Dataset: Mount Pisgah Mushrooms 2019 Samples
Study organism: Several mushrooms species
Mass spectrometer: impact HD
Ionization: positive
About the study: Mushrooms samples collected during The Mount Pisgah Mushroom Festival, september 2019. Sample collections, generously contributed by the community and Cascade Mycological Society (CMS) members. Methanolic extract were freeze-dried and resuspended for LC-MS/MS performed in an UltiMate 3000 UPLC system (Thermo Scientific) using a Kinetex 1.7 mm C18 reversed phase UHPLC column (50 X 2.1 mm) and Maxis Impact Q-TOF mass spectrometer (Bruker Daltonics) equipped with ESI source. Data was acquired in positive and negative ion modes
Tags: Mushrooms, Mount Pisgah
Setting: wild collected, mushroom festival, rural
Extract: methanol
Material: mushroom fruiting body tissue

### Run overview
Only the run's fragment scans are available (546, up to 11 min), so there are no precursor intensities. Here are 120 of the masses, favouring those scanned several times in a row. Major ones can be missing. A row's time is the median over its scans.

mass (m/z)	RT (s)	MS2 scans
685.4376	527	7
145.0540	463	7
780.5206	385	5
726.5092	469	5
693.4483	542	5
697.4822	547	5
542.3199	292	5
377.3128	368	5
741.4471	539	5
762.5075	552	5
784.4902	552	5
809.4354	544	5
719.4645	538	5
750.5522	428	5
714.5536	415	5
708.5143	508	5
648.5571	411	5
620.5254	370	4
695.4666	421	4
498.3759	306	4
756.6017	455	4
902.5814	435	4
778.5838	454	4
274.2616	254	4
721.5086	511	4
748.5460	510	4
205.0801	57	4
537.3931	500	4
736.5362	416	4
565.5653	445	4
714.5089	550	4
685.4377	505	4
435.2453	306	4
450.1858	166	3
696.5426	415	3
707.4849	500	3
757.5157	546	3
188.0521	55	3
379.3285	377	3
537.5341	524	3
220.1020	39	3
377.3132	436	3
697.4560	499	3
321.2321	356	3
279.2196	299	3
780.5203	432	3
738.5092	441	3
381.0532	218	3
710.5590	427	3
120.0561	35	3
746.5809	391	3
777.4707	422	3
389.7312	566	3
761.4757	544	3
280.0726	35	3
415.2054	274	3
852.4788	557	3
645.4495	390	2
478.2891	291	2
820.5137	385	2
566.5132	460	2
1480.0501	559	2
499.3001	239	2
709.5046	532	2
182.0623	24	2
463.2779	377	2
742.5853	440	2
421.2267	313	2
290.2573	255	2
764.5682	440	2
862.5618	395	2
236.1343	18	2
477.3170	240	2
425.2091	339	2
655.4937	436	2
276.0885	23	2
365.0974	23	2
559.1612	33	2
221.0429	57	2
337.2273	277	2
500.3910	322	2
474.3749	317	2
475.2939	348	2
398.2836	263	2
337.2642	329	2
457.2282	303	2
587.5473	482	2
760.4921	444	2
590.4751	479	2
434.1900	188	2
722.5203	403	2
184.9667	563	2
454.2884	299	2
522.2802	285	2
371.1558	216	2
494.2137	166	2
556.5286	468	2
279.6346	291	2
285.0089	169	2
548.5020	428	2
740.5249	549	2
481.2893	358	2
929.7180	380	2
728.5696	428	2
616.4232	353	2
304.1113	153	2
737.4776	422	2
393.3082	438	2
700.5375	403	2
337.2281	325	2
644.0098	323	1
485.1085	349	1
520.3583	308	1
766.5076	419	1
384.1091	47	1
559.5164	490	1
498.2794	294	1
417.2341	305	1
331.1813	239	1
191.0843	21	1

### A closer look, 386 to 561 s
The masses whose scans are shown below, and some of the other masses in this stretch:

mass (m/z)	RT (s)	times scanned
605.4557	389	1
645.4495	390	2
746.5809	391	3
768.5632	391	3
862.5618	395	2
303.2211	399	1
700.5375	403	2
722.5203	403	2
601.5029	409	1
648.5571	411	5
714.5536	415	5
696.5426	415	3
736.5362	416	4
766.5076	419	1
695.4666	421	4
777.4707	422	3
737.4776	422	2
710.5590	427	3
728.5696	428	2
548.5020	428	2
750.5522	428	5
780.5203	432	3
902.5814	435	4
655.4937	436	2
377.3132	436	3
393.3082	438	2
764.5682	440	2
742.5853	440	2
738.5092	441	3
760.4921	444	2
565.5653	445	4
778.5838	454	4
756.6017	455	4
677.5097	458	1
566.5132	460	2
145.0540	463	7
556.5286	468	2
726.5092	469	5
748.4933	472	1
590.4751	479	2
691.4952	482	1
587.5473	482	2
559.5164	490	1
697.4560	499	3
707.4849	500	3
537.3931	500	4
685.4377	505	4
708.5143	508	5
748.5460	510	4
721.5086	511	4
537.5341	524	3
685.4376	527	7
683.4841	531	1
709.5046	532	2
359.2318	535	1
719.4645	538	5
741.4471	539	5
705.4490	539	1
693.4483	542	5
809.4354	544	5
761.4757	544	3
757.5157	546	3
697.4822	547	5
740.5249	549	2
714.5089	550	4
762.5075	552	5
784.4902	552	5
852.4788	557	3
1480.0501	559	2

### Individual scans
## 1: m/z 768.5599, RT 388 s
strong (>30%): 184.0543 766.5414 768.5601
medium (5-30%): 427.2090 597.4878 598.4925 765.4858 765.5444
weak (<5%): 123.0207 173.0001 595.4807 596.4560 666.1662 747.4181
Tentative composition C43H78NO10+. This scan alone may not settle the call.

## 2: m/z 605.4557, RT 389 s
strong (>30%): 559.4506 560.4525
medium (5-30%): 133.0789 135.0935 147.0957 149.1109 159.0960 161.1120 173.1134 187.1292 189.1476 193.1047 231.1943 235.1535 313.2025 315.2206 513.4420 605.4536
Precursor loses CH2O2 to 559.4506.

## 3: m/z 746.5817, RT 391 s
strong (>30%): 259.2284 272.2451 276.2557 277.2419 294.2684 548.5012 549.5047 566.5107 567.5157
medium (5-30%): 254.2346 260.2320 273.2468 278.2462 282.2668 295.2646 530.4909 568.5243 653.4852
Tentative composition C41H80NO10+.

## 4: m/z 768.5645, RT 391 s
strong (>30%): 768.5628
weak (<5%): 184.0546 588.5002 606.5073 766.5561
Tentative composition C43H78NO10+.

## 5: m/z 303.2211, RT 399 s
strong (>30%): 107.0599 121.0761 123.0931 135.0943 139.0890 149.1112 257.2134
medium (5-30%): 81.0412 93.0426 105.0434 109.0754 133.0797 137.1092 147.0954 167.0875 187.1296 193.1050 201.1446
Not annotated.

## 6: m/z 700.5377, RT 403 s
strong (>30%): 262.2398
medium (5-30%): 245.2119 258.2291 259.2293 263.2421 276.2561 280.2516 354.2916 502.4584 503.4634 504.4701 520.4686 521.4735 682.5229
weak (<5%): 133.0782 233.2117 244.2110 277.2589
Tentative composition C39H74NO9+.

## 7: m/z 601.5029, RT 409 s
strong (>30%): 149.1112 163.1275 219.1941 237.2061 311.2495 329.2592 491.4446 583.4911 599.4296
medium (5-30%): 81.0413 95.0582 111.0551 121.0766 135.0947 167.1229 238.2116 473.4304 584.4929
Precursor loses H2O to 583.4911. Small ions: 111.0551 C5H7N2O+.

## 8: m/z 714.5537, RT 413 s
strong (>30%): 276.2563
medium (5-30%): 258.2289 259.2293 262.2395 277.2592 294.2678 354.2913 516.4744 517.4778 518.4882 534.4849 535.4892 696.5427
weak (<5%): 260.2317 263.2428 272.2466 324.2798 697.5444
Tentative composition C40H76NO9+. Some main peaks are unassigned, so the spectrum may be mixed.

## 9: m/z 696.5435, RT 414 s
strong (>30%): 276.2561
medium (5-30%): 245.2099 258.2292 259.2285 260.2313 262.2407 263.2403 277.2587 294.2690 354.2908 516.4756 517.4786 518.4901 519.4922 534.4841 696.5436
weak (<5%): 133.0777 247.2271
Tentative composition C40H74NO8+. Another ion of the same compound would help confirm this.

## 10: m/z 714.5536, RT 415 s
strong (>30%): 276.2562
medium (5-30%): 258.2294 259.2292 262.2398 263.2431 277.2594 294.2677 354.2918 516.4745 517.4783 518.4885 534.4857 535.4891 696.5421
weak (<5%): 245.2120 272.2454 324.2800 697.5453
Tentative composition C40H76NO9+. Some main peaks are unassigned, so the spectrum may be mixed.

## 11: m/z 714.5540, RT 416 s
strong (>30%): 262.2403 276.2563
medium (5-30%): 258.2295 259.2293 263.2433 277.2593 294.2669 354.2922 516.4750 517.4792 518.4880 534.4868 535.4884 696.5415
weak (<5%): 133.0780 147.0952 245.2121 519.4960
Tentative composition C40H76NO9+. Some main peaks are unassigned, so the spectrum may be mixed.

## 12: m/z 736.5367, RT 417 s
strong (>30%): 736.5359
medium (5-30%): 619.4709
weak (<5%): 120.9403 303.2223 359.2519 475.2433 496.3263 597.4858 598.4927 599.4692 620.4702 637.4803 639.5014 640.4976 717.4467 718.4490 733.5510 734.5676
A weak lead: HexCer 34:2;O3, C40H75NO9, [M+Na]+. Another ion of the same compound would help confirm this. Confidence 0.70.
Fragment ions:
  736.5359: C40H75NNaO9+ precursor
  620.4702: C33H66NO9+ (loss of C7H9Na)
  599.4692: C38H63O5+

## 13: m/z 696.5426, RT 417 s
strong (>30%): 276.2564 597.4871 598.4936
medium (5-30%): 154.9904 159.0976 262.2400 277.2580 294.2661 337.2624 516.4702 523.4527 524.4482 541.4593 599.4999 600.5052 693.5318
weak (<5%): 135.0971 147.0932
Tentative composition C40H74NO8+. Another ion of the same compound would help confirm this. Confidence 0.73.
Fragment ions:
  598.4936: C39H66O4+•
  597.4871: C39H65O4+

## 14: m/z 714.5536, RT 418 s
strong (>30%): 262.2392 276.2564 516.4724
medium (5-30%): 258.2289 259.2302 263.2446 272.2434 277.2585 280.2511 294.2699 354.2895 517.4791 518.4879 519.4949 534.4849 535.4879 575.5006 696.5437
Elutes with scan 12, and the two masses fit one molecule, C40H75NO9, as [M+Na]+ there and [M+H]+ here. So this ion is probably C40H76NO9+.

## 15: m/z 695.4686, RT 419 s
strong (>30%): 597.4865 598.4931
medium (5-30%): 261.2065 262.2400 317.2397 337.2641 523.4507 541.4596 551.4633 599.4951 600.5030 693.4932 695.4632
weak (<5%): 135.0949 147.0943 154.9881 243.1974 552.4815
Tentative composition C39H68O8P+. Confidence 0.60.
Fragment ions:
  695.4632: C39H68O8P+ precursor
  598.4931: C39H66O4+•
  597.4865: C39H65O4+ (loss of H3PO4)
  541.4596: C36H61O3+ (loss of C3H7O5P)
  261.2065: C14H29O4+

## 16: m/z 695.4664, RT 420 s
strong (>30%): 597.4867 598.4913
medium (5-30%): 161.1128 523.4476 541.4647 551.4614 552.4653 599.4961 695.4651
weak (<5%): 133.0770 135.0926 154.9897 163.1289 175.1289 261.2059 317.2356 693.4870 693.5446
Tentative composition C39H68O8P+. Confidence 0.60.
Fragment ions:
  695.4651: C39H68O8P+ precursor
  597.4867: C39H65O4+ (loss of H3PO4)
  551.4614: C34H64O3P+ (loss of C5H4O5)
  261.2059: C14H29O4+
  154.9897: C6H4O3P+

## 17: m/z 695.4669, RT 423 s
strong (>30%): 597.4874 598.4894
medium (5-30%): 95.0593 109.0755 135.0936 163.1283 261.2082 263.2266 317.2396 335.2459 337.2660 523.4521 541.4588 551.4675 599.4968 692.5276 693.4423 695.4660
Tentative composition C39H68O8P+. Confidence 0.60.
Fragment ions:
  695.4660: C39H68O8P+ precursor
  597.4874: C39H65O4+ (loss of H3PO4)
  551.4675: C34H63O5+ (loss of C5H5O3P)
  541.4588: C36H61O3+ (loss of C3H7O5P)
  523.4521: C36H59O2+ (loss of C3H9O6P)

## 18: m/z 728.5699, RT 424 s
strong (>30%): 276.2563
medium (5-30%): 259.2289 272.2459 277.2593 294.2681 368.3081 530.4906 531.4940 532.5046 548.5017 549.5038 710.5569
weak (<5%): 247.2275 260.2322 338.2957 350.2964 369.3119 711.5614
Tentative composition C41H78NO9+. This scan alone may not settle the call. Some main peaks are unassigned, so the spectrum may be mixed.

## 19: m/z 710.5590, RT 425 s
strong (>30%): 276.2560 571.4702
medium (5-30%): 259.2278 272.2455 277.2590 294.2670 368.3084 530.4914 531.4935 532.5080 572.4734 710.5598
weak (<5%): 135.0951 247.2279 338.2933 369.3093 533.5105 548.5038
Tentative composition C41H76NO8+. This scan alone may not settle the call.

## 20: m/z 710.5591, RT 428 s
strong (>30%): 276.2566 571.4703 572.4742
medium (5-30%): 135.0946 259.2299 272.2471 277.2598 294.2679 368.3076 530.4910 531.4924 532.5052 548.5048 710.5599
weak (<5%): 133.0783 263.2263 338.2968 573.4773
Tentative composition C41H76NO8+. This scan alone may not settle the call. Some main peaks are unassigned, so the spectrum may be mixed.

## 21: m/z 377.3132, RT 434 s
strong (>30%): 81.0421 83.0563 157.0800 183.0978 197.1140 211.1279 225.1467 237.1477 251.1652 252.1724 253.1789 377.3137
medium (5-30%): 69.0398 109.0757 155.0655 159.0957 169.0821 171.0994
Small ions: 109.0757 C6H9N2+.

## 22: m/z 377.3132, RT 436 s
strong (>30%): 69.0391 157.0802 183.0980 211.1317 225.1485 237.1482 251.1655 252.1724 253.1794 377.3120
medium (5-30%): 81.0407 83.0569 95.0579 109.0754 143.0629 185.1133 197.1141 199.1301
Small ions: 109.0754 C6H9N2+.

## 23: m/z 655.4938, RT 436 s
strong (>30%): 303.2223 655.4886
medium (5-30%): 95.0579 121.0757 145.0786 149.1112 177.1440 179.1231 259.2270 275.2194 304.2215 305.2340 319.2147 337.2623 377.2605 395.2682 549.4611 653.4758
Small ions: 121.0757 C7H9N2+.

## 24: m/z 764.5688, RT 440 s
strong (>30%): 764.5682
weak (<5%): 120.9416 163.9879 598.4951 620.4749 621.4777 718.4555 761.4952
Tentative composition C42H79NNaO9+. Another ion of the same compound would help confirm this.

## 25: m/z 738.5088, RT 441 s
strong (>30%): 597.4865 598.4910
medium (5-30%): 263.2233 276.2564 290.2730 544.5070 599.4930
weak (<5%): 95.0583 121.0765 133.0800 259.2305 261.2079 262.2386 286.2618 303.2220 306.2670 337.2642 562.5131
Lipid: PE 36:5 (C41H72NO8P, [M+H]+). Only the total of carbons and double bonds is known.
Fragment ions:
  544.5070: C36H66NO2+ (loss of C5H7O6P)

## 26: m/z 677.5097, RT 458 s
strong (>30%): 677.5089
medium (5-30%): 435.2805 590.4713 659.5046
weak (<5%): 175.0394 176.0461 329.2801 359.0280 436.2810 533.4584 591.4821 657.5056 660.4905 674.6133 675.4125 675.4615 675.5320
Tentative composition C37H70N2NaO7+.

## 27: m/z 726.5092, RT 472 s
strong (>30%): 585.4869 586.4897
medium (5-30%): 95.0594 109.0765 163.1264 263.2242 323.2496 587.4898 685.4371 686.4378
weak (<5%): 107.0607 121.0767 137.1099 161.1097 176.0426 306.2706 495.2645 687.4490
[M+H]+ of PE 35:4, C40H72NO8P (rule-based lipid annotation).
Fragment ions:
  585.4869: C38H65O4+ (loss of C2H8NO4P)

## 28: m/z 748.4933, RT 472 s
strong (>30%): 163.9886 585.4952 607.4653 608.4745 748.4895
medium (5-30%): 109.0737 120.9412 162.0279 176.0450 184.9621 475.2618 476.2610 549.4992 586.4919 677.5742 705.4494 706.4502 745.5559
Appears at about the same time as scan 27, and together they fit one molecule, C40H72NO8P, as [M+H]+ there and [M+Na]+ here. The ion is then C40H72NNaO8P+.

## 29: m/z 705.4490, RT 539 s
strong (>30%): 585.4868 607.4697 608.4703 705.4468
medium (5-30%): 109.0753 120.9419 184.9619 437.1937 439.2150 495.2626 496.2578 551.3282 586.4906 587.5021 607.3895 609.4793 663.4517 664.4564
Probably PA 35:4, C38H67O8P, as [M+Na]+. Confidence 0.84.
Fragment ions:
  705.4468: C38H67NaO8P+ precursor
  607.4697: C38H64NaO4+ (loss of H3PO4)
  585.4868: C36H66NaO4+ (loss of C2HO4P)
  184.9619: C4H3NaO5P+

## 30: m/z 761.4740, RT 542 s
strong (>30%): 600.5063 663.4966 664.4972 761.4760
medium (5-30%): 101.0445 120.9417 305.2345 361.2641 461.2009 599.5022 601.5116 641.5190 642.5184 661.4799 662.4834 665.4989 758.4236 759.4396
Probably PA 38:5;O, C41H71O9P, as [M+Na]+. Confidence 0.80.
Fragment ions:
  761.4760: C41H71NaO9P+ precursor
  663.4966: C41H68NaO5+ (loss of H3PO4)
  642.5184: C39H71NaO5+•

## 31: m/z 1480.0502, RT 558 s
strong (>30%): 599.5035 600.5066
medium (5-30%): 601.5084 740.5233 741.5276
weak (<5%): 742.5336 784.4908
The ion is C82H149N2O16P2+. Another ion of the same compound would help confirm this. Some main peaks are unassigned, so the spectrum may be mixed.

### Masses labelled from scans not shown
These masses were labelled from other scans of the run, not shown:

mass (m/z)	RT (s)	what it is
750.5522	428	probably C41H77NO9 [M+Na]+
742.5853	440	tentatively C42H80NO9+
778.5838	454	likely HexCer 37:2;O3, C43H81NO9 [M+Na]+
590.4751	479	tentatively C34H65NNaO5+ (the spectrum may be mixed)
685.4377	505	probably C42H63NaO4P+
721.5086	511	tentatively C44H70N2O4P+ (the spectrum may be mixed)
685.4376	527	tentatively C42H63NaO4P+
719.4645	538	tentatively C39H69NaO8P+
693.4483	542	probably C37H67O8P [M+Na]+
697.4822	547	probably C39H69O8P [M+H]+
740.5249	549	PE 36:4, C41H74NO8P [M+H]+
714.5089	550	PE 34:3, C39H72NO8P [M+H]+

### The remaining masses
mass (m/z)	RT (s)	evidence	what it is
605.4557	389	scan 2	not assigned
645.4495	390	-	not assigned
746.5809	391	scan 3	tentatively C41H80NO10+
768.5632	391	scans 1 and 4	tentatively C43H78NO10+
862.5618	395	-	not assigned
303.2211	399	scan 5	not assigned
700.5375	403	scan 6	tentatively C39H74NO9+
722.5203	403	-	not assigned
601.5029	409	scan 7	not assigned
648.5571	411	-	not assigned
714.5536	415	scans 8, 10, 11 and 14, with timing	probably [M+H]+ of the molecule that gives 736.5362 (tentatively HexCer 34:2;O3)
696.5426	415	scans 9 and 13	tentatively C40H74NO8+
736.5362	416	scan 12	tentatively HexCer 34:2;O3, C40H75NO9 [M+Na]+
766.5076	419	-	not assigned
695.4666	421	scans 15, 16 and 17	tentatively C39H68O8P+
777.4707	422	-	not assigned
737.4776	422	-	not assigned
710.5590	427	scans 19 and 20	tentatively C41H76NO8+
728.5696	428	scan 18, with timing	probably [M+H]+ of the molecule that gives 750.5522 (C41H77NO9)
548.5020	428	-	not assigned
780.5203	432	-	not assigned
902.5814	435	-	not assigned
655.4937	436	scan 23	not assigned
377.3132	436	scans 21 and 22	not assigned
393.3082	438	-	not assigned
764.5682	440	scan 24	tentatively C42H79NNaO9+
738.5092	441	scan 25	PE 36:5, C41H72NO8P [M+H]+
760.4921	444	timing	probably [M+Na]+ of the molecule that gives 738.5092 (PE 36:5)
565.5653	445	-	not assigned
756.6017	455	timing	probably [M+H]+ of the molecule that gives 778.5838 (likely HexCer 37:2;O3)
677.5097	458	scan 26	tentatively C37H70N2NaO7+
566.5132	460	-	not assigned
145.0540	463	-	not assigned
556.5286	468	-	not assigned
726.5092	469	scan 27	PE 35:4, C40H72NO8P [M+H]+
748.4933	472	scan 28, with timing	probably [M+Na]+ of the molecule that gives 726.5092 (PE 35:4)
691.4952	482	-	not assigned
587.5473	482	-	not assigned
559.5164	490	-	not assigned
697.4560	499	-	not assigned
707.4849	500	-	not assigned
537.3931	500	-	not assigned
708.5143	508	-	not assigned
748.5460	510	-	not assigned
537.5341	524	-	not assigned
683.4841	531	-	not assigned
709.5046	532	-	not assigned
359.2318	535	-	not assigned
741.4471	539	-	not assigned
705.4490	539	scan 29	likely PA 35:4, C38H67O8P [M+Na]+
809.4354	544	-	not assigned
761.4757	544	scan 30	likely PA 38:5;O, C41H71O9P [M+Na]+
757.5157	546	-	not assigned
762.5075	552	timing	probably [M+Na]+ of the molecule that gives 740.5249 (PE 36:4)
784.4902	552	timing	probably [M+2Na-H]+ of the molecule that gives 740.5249 (PE 36:4)
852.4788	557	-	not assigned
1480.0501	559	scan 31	probably C82H149N2O16P2+ (the spectrum may be mixed)

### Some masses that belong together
- At 416 s, 2 masses probably come from one molecule, tentatively HexCer 34:2;O3 (C40H75NO9): 736.5362 [M+Na]+ and 714.5536 [M+H]+.
- At 428 s, 2 masses probably come from one molecule, C41H77NO9: 750.5522 [M+Na]+ and 728.5696 [M+H]+.
- At 441 s, 2 masses probably come from one molecule, PE 36:5 (C41H72NO8P): 738.5092 [M+H]+ and 760.4921 [M+Na]+.
- At 454 s, 2 masses probably come from one molecule, likely HexCer 37:2;O3 (C43H81NO9): 778.5838 [M+Na]+ and 756.6017 [M+H]+.
- At 469 s, 2 masses probably come from one molecule, PE 35:4 (C40H72NO8P): 726.5092 [M+H]+ and 748.4933 [M+Na]+.
- At 549 s, 3 masses probably come from one molecule, PE 36:4 (C41H74NO8P): 740.5249 [M+H]+, 762.5075 [M+Na]+ and 784.4902 [M+2Na-H]+.